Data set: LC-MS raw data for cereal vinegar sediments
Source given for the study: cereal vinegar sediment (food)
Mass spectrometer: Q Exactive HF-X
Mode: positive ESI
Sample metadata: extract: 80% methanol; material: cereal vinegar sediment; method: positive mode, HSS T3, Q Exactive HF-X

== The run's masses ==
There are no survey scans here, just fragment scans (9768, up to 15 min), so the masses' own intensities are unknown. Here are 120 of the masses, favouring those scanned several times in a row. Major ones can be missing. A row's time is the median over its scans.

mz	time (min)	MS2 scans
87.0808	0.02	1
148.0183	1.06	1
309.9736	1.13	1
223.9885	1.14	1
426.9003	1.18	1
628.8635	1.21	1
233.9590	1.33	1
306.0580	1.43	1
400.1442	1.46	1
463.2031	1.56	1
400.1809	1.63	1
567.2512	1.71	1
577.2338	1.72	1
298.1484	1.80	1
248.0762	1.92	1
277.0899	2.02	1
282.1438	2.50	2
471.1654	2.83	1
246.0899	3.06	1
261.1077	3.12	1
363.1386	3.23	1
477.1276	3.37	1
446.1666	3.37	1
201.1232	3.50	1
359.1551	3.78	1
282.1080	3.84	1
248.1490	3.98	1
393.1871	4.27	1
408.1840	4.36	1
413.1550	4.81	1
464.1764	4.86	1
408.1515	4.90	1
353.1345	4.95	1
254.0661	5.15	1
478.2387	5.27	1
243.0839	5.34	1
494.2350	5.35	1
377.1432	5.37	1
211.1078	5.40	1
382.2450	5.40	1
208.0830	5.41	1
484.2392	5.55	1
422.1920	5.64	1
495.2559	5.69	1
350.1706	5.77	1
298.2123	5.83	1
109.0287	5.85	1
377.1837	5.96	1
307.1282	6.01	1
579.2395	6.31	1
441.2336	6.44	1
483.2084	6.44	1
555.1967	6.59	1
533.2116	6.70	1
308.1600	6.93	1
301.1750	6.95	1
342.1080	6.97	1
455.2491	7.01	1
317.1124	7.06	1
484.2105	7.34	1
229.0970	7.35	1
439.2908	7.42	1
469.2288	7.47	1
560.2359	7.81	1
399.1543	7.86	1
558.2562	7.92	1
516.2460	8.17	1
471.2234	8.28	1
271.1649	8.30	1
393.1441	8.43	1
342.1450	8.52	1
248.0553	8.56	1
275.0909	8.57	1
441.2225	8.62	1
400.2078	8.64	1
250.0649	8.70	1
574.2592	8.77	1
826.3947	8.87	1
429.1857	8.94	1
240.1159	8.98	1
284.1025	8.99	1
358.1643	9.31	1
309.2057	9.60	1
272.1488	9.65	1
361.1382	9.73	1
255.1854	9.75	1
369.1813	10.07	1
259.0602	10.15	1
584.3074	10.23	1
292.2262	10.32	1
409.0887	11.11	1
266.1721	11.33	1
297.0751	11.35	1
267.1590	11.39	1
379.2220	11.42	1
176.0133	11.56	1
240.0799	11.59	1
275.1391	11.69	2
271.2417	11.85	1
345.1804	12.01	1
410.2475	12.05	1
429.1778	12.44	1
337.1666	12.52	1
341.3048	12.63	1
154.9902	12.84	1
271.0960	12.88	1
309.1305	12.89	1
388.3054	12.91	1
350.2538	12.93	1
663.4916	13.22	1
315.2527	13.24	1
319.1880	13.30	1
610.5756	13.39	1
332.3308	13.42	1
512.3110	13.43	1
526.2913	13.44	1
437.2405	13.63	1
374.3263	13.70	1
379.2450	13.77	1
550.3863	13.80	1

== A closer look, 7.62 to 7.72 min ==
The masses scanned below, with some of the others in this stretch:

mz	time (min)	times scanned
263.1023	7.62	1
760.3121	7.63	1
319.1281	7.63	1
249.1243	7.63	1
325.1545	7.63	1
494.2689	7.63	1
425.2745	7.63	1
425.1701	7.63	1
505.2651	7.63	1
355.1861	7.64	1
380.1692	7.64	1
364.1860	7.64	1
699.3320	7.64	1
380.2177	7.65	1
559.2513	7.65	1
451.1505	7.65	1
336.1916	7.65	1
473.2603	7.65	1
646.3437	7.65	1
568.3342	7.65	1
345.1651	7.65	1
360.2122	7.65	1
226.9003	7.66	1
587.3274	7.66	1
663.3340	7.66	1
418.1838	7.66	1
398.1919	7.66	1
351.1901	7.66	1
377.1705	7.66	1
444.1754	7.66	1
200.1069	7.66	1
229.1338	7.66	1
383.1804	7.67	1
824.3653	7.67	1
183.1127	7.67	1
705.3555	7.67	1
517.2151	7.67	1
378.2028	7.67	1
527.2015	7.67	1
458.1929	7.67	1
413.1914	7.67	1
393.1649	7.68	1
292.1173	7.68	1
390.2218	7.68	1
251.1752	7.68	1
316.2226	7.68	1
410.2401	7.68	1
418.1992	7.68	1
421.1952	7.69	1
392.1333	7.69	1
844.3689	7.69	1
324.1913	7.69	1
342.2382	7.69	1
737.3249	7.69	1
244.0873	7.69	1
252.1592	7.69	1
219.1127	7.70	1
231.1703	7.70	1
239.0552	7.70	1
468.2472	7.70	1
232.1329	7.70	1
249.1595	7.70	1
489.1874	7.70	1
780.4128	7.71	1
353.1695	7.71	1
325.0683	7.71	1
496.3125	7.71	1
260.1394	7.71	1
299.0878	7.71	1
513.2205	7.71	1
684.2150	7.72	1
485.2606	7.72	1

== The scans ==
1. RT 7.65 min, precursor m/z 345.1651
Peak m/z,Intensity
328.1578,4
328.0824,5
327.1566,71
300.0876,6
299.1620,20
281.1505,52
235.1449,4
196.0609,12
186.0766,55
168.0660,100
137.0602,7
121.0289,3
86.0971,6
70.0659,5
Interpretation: Ion C15H25N2O7+, likely [M+H]+ of C15H24N2O7; structure open. Estimated probability 0.96. Class: Carboxylic acids and derivatives.
Peak formulas, by exact mass:
- 70.0659 C4H8N+
- 86.0971 C5H12N+
- 137.0602 C8H9O2+
- 168.0660 C8H10NO3+
- 186.0766 C8H12NO4+
- 196.0609 C9H10NO4+
- 235.1449 C13H19N2O2+
- 281.1505 C14H21N2O4+ (CH2O2 + H2O lost)
- 299.1620 C14H23N2O5+ (CH2O2 lost)
- 327.1566 C15H23N2O6+ (H2O lost)

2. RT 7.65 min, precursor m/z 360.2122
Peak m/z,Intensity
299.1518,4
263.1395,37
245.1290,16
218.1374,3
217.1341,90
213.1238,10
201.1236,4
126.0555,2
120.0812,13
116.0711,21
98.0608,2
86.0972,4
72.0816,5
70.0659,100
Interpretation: Ion C16H30N3O6+, likely [M+H]+ of C16H29N3O6; structure open. Estimated probability 0.85.
Peak formulas, by exact mass:
- 70.0659 C4H8N+
- 72.0816 C4H10N+
- 116.0711 C5H10NO2+
- 120.0812 C8H10N+
- 201.1236 C9H17N2O3+
- 213.1238 C10H17N2O3+
- 217.1341 C13H17N2O+
- 245.1290 C14H17N2O2+
- 263.1395 C14H19N2O3+

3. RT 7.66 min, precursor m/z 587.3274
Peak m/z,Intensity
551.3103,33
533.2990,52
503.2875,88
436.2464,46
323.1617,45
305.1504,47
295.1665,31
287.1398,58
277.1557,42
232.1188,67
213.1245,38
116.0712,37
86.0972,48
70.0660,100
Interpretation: Losses from the precursor: 2 H2O to 551.3103, 3 H2O to 533.2990. Small ions: 116.0712 C5H10NO2+, 86.0972 C5H12N+. Possible markers: 86.0972 (leucine or isoleucine immonium). No confident formula. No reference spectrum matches.

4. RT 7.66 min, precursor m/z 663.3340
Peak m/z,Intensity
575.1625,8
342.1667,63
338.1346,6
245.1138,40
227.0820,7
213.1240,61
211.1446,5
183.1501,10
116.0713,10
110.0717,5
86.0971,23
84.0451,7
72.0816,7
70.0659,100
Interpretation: Small ions: 116.0713 C5H10NO2+, 110.0717 C5H8N3+, 86.0971 C5H12N+, 84.0451 C4H6NO+, 70.0659 C4H8N+. Possible markers: 86.0971 (leucine or isoleucine immonium), 70.0659 (proline immonium). No confident formula. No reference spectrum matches.

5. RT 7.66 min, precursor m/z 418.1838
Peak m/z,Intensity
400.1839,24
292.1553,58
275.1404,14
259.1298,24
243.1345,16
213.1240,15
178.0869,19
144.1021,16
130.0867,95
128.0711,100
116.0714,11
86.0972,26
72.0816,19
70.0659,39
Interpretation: Small ions: 144.1021 C7H14NO2+, 130.0867 C6H12NO2+, 128.0711 C6H10NO2+, 116.0714 C5H10NO2+, 86.0972 C5H12N+, 72.0816 C4H10N+, 70.0659 C4H8N+. Possible markers: 86.0972 (leucine or isoleucine immonium), 70.0659 (proline immonium). No confident formula. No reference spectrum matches.

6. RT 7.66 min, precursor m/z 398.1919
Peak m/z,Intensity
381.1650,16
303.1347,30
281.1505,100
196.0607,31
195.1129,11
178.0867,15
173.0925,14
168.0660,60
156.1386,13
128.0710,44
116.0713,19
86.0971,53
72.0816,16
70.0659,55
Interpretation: Ion C18H28N3O7+, likely [M+H]+ of C18H27N3O7; structure open. Estimated probability 0.84.
Peak formulas, by exact mass:
- 70.0659 C4H8N+
- 72.0816 C4H10N+
- 86.0971 C5H12N+
- 116.0713 C5H10NO2+
- 128.0710 C6H10NO2+
- 156.1386 C9H18NO+
- 168.0660 C8H10NO3+
- 173.0925 C7H13N2O3+
- 178.0867 C10H12NO2+
- 195.1129 C10H15N2O2+
- 196.0607 C9H10NO4+
- 281.1505 C14H21N2O4+
- 303.1347 C16H19N2O4+

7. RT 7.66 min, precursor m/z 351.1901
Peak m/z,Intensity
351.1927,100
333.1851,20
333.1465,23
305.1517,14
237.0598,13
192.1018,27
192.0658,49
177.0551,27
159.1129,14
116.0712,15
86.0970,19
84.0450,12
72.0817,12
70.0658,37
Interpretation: Best ion formula, uncertain: C18H27N2O5+. This scan alone may not settle the call. Estimated probability 0.66.
Peak formulas, by exact mass:
- 70.0658 C4H8N+
- 72.0817 C4H10N+
- 84.0450 C4H6NO+
- 86.0970 C5H12N+
- 116.0712 C5H10NO2+
- 159.1129 C7H15N2O2+
- 177.0551 C10H9O3+
- 192.0658 C10H10NO3+
- 192.1018 C11H14NO2+
- 305.1517 C16H21N2O4+ (C2H6O lost)
- 351.1927 C18H27N2O5+ (precursor)

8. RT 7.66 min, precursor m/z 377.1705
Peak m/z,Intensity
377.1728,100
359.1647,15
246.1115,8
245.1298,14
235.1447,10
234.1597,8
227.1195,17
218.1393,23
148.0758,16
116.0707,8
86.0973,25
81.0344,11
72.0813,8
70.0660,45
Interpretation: Best ion formula, uncertain: C19H25N2O6+. Estimated probability 0.72.
Peak formulas, by exact mass:
- 70.0660 C4H8N+
- 72.0813 C4H10N+
- 81.0344 C5H5O+
- 86.0973 C5H12N+
- 116.0707 C5H10NO2+
- 148.0758 C9H10NO+
- 218.1393 C10H20NO4+
- 227.1195 C14H15N2O+
- 235.1447 C13H19N2O2+
- 245.1298 C14H17N2O2+
- 377.1728 C19H25N2O6+ (precursor)

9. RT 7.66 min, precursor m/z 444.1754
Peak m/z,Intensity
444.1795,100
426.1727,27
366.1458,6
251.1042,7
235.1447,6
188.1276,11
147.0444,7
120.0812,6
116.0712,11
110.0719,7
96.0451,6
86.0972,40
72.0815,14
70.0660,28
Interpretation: Small ions: 120.0812 C8H10N+, 116.0712 C5H10NO2+, 110.0719 C5H8N3+, 96.0451 C5H6NO+, 86.0972 C5H12N+, 72.0815 C4H10N+. Possible markers: 120.0812 (phenylalanine immonium), 110.0719 (histidine immonium), 86.0972 (leucine or isoleucine immonium). No confident formula. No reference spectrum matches.

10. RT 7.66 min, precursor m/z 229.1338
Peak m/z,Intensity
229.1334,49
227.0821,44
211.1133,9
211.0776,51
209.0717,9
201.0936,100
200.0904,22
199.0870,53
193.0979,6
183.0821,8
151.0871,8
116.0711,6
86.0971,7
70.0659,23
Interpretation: Small ions: 151.0871 C8H11N2O+, 86.0971 C5H12N+, 70.0659 C4H8N+. Possible markers: 70.0659 (proline immonium). No confident formula. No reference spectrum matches.

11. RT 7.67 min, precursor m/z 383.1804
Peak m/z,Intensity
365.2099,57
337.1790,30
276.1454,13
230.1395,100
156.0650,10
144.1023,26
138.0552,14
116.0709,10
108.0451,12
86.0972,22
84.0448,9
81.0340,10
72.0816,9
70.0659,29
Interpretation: Small ions: 144.1023 C7H14NO2+, 138.0552 C7H8NO2+, 116.0709 C5H10NO2+, 108.0451 C6H6NO+, 86.0972 C5H12N+, 84.0448 C4H6NO+, 81.0340 C5H5O+, 72.0816 C4H10N+, 70.0659 C4H8N+. Possible markers: 86.0972 (leucine or isoleucine immonium), 70.0659 (proline immonium). No confident formula. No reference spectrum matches.

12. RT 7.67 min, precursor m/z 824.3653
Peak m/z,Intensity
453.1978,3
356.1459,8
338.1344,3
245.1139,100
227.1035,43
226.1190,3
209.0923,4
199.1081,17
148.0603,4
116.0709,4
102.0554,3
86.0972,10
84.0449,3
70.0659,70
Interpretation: Small ions: 86.0972 C5H12N+, 70.0659 C4H8N+. Possible markers: 70.0659 (proline immonium). No confident formula. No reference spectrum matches.

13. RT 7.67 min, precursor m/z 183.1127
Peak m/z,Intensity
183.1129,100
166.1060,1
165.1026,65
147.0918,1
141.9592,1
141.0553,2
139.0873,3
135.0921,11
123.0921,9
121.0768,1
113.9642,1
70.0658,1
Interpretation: The ion is C9H15N2O2+. Estimated probability 0.99.
Peak formulas, by exact mass:
- 123.0921 C7H11N2+ (C2H4O2 lost)
- 135.0921 C8H11N2+ (CH4O2 lost)
- 139.0873 C7H11N2O+ (C2H4O lost)
- 165.1026 C9H13N2O+ (H2O lost)
- 183.1129 C9H15N2O2+ (precursor)

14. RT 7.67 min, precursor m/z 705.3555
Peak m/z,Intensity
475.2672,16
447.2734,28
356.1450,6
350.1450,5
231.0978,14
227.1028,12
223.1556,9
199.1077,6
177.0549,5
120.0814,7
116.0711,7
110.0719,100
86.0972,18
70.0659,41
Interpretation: Small ions: 120.0814 C8H10N+, 116.0711 C5H10NO2+, 110.0719 C5H8N3+, 86.0972 C5H12N+, 70.0659 C4H8N+. Possible markers: 110.0719 (histidine immonium), 86.0972 (leucine or isoleucine immonium), 70.0659 (proline immonium). No confident formula. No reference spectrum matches.

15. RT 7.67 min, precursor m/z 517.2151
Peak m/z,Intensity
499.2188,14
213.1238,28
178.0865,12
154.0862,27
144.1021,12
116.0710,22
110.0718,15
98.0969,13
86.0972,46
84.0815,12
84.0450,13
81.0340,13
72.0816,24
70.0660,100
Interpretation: Small ions: 144.1021 C7H14NO2+, 116.0710 C5H10NO2+, 110.0718 C5H8N3+, 98.0969 C6H12N+, 86.0972 C5H12N+, 84.0815 C5H10N+, 84.0450 C4H6NO+, 81.0340 C5H5O+, 72.0816 C4H10N+. Possible markers: 86.0972 (leucine or isoleucine immonium). No confident formula. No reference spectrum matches.

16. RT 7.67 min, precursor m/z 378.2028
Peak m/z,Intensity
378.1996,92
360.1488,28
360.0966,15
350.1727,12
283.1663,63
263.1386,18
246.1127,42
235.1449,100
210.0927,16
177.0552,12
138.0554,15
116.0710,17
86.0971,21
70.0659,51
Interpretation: Losses from the precursor: C2H4 to 350.1727. Small ions: 138.0554 C7H8NO2+, 116.0710 C5H10NO2+, 86.0971 C5H12N+, 70.0659 C4H8N+. Possible markers: 86.0971 (leucine or isoleucine immonium), 70.0659 (proline immonium). No confident formula. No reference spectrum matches.

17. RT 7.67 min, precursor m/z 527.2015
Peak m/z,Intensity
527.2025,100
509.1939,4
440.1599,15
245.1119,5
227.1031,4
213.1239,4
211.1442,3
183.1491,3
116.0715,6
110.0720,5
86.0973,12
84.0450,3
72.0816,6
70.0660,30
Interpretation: Losses from the precursor: H2O to 509.1939. Small ions: 116.0715 C5H10NO2+, 110.0720 C5H8N3+, 86.0973 C5H12N+, 84.0450 C4H6NO+, 72.0816 C4H10N+. Possible markers: 110.0720 (histidine immonium), 86.0973 (leucine or isoleucine immonium). No confident formula. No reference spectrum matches.

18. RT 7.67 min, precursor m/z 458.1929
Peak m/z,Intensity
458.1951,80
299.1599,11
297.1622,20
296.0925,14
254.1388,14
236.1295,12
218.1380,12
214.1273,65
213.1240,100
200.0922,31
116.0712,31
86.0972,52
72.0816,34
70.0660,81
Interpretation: Small ions: 116.0712 C5H10NO2+, 86.0972 C5H12N+, 72.0816 C4H10N+, 70.0660 C4H8N+. Possible markers: 86.0972 (leucine or isoleucine immonium), 70.0660 (proline immonium). No confident formula. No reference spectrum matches.

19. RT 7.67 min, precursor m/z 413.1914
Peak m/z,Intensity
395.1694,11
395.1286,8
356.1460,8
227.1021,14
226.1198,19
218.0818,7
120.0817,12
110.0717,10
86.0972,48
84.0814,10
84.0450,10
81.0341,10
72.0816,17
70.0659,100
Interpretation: Small ions: 120.0817 C8H10N+, 110.0717 C5H8N3+, 86.0972 C5H12N+, 84.0814 C5H10N+, 84.0450 C4H6NO+, 81.0341 C5H5O+, 72.0816 C4H10N+, 70.0659 C4H8N+. Possible markers: 86.0972 (leucine or isoleucine immonium), 70.0659 (proline immonium). No confident formula. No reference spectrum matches.

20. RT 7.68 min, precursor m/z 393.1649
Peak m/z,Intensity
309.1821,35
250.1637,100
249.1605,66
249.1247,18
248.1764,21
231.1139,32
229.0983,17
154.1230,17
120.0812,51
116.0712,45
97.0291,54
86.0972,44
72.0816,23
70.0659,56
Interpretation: Losses from the precursor: C6H10O5 to 231.1139. Small ions: 154.1230 C9H16NO+, 120.0812 C8H10N+, 116.0712 C5H10NO2+, 97.0291 C5H5O2+, 86.0972 C5H12N+, 72.0816 C4H10N+, 70.0659 C4H8N+. Possible markers: 120.0812 (phenylalanine immonium), 86.0972 (leucine or isoleucine immonium), 70.0659 (proline immonium). No confident formula. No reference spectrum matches.

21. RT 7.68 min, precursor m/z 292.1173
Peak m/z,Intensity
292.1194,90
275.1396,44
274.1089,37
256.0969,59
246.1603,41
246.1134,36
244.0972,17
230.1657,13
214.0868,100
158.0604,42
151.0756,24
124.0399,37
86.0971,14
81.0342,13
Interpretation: Ion C15H18NO5+, likely [M+H]+ of C15H17NO5; structure open. Estimated probability 0.83.
Peak formulas, by exact mass:
- 81.0342 C5H5O+
- 86.0971 C5H12N+
- 124.0399 C6H6NO2+
- 151.0756 C9H11O2+
- 158.0604 C10H8NO+
- 214.0868 C13H12NO2+ (C2H6O3 lost)
- 244.0972 C14H14NO3+ (CH4O2 lost)
- 246.1134 C14H16NO3+ (CH2O2 lost)
- 256.0969 C15H14NO3+ (2 H2O lost)
- 274.1089 C15H16NO4+ (H2O lost)
- 292.1194 C15H18NO5+ (precursor)

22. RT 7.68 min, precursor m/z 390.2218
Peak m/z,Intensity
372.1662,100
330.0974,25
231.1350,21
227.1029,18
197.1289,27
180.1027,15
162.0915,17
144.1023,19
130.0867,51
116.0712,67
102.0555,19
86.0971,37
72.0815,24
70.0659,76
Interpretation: Small ions: 144.1023 C7H14NO2+, 130.0867 C6H12NO2+, 116.0712 C5H10NO2+, 102.0555 C4H8NO2+, 86.0971 C5H12N+, 72.0815 C4H10N+, 70.0659 C4H8N+. Possible markers: 86.0971 (leucine or isoleucine immonium), 70.0659 (proline immonium). No confident formula. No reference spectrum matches.

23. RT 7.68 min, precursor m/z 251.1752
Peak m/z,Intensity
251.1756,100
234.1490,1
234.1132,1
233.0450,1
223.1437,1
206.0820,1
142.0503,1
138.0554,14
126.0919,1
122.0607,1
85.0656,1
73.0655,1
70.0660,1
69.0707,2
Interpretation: Best ion formula, uncertain: C14H23N2O2+. Estimated probability 0.72.
Peak formulas, by exact mass:
- 69.0707 C5H9+
- 70.0660 C4H8N+
- 73.0655 C4H9O+
- 85.0656 C5H9O+
- 122.0607 C7H8NO+
- 126.0919 C7H12NO+
- 138.0554 C7H8NO2+
- 234.1490 C14H20NO2+ (NH3 lost)
- 251.1756 C14H23N2O2+ (precursor)

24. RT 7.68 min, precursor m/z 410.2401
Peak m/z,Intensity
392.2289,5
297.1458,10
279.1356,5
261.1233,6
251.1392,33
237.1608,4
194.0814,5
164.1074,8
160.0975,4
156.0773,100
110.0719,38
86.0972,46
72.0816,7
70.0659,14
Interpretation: Tentative formulas, best first: C19H32N5O5+, score 0.50. Top candidate: [M+H]+ of C19H31N5O5. Under C19H32N5O5+: assigned ions: 297.1458 C14H21N2O5+, 279.1356 C14H19N2O4+, 251.1392 C13H19N2O3+, 237.1608 C13H21N2O2+, 194.0814 C10H12NO3+, 164.1074 C10H14NO+, 160.0975 C7H14NO3+, 156.0773 C6H10N3O2+, 110.0719 C5H8N3+, 86.0972 C5H12N+, 72.0816 C4H10N+, 70.0659 C4H8N+. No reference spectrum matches.

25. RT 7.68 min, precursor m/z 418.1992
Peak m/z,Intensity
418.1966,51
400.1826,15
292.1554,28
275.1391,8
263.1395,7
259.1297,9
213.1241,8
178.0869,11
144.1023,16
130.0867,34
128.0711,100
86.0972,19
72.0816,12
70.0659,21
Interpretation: Small ions: 144.1023 C7H14NO2+, 130.0867 C6H12NO2+, 128.0711 C6H10NO2+, 86.0972 C5H12N+, 70.0659 C4H8N+. Possible markers: 86.0972 (leucine or isoleucine immonium), 70.0659 (proline immonium). No confident formula. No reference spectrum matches.

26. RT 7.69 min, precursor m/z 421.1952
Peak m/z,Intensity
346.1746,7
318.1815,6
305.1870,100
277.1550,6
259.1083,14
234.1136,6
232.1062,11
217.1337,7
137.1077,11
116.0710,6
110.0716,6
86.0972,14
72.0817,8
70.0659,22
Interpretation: Small ions: 137.1077 C8H13N2+, 116.0710 C5H10NO2+, 110.0716 C5H8N3+, 86.0972 C5H12N+, 70.0659 C4H8N+. Possible markers: 70.0659 (proline immonium). No confident formula. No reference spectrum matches.

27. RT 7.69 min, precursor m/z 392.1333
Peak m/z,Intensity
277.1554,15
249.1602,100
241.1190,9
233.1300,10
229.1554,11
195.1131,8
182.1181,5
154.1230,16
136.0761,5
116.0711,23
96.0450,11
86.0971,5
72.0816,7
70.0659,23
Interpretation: Small ions: 154.1230 C9H16NO+, 136.0761 C8H10NO+, 116.0711 C5H10NO2+, 96.0450 C5H6NO+, 72.0816 C4H10N+, 70.0659 C4H8N+. Possible markers: 70.0659 (proline immonium). No confident formula. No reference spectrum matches.

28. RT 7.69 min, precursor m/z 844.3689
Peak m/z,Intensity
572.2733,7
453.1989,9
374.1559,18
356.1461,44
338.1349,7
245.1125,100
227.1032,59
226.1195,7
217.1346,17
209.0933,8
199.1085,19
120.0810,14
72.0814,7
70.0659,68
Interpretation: Best ion formula, uncertain: C39H54N7O14+. Estimated probability 0.53.
Peak formulas, by exact mass:
- 70.0659 C4H8N+
- 72.0814 C4H10N+
- 120.0810 C8H10N+
- 199.1085 C9H15N2O3+
- 209.0933 C10H13N2O3+
- 217.1346 C13H17N2O+
- 226.1195 C10H16N3O3+
- 227.1032 C10H15N2O4+
- 245.1125 C8H15N5O4+•
- 374.1559 C27H20NO+

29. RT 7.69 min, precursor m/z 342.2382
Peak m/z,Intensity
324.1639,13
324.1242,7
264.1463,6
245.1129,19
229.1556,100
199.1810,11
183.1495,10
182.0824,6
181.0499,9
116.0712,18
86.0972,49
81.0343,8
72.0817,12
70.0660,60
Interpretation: [M+H]+ of C17H31N3O4; probably diprotin A, CCC(C)C(N)C(=O)N1CCCC1C(=O)NC(C(=O)O)C(C)CC or a near isomer. Estimated probability 0.80.
Peak formulas, by exact mass:
- 70.0660 C4H8N+
- 72.0817 C4H10N+
- 81.0343 C5H5O+
- 86.0972 C5H12N+
- 116.0712 C5H10NO2+
- 181.0499 C9H9O4+
- 182.0824 C9H12NO3+
- 183.1495 C10H19N2O+
- 199.1810 C11H23N2O+
- 229.1556 C11H21N2O3+

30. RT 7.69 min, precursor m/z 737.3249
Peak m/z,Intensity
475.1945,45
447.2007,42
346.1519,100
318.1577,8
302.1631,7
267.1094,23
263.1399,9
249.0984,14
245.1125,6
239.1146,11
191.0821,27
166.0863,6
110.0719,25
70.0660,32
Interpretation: Small ions: 110.0719 C5H8N3+. Possible markers: 110.0719 (histidine immonium). No confident formula. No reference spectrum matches.

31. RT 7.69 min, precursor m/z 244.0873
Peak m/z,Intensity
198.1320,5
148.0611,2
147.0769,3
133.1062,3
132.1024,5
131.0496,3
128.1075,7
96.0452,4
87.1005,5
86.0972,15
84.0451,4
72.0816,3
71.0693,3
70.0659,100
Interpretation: Small ions: 132.1024 C6H14NO2+, 86.0972 C5H12N+, 70.0659 C4H8N+. Possible markers: 70.0659 (proline immonium). No confident formula. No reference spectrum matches.

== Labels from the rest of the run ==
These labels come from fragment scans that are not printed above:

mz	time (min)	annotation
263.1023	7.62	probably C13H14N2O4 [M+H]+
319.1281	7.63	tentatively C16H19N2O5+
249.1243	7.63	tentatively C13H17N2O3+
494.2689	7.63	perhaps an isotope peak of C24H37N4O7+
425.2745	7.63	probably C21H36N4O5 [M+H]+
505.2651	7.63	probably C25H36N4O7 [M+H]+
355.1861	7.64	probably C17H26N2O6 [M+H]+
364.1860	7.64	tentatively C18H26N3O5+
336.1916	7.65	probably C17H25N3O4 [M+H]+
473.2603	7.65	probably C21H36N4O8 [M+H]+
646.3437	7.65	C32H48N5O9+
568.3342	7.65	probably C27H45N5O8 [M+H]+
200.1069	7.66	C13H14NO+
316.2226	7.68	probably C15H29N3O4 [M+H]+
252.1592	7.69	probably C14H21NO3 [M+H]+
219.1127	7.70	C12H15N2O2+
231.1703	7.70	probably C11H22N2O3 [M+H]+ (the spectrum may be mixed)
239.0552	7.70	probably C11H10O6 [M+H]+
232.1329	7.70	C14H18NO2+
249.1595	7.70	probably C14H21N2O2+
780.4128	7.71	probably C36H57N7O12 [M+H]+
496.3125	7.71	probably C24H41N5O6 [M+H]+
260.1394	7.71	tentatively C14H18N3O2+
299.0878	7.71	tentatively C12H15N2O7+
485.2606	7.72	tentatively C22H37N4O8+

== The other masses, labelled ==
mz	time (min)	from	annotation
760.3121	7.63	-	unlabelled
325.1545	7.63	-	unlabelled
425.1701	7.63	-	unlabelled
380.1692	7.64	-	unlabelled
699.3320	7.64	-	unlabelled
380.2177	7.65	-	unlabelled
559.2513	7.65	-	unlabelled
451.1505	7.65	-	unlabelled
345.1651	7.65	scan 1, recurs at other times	probably C15H24N2O7 [M+H]+ (perhaps background, or a peak's tail)
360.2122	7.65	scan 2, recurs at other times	probably C16H29N3O6 [M+H]+ (perhaps background, or a peak's tail)
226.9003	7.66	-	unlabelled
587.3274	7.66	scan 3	unlabelled
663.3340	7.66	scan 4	unlabelled
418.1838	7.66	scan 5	unlabelled
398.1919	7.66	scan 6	probably C18H27N3O7 [M+H]+
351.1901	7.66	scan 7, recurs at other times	tentatively C18H27N2O5+ (perhaps background, or a peak's tail)
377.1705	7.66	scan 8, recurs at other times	tentatively C19H25N2O6+ (perhaps background, or a peak's tail)
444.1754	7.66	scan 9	unlabelled
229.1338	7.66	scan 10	unlabelled
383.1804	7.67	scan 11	unlabelled
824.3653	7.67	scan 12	unlabelled
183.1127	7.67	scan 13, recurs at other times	C9H15N2O2+ (perhaps background, or a peak's tail)
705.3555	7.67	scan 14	unlabelled
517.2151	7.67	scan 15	unlabelled
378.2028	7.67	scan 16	unlabelled
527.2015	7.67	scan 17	unlabelled
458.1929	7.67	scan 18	unlabelled
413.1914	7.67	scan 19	unlabelled
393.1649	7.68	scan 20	unlabelled
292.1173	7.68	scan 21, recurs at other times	probably C15H17NO5 [M+H]+ (perhaps background, or a peak's tail)
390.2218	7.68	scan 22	unlabelled
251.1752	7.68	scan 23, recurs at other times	tentatively C14H23N2O2+ (perhaps background, or a peak's tail)
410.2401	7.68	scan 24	unlabelled
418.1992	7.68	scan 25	unlabelled
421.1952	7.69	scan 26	unlabelled
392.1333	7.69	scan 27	unlabelled
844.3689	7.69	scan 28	tentatively C39H54N7O14+
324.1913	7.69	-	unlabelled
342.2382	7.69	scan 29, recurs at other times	likely diprotin A or an isomer, C17H31N3O4 [M+H]+ (perhaps background, or a peak's tail)
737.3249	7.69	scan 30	unlabelled
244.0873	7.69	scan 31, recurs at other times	unlabelled (perhaps background, or a peak's tail)
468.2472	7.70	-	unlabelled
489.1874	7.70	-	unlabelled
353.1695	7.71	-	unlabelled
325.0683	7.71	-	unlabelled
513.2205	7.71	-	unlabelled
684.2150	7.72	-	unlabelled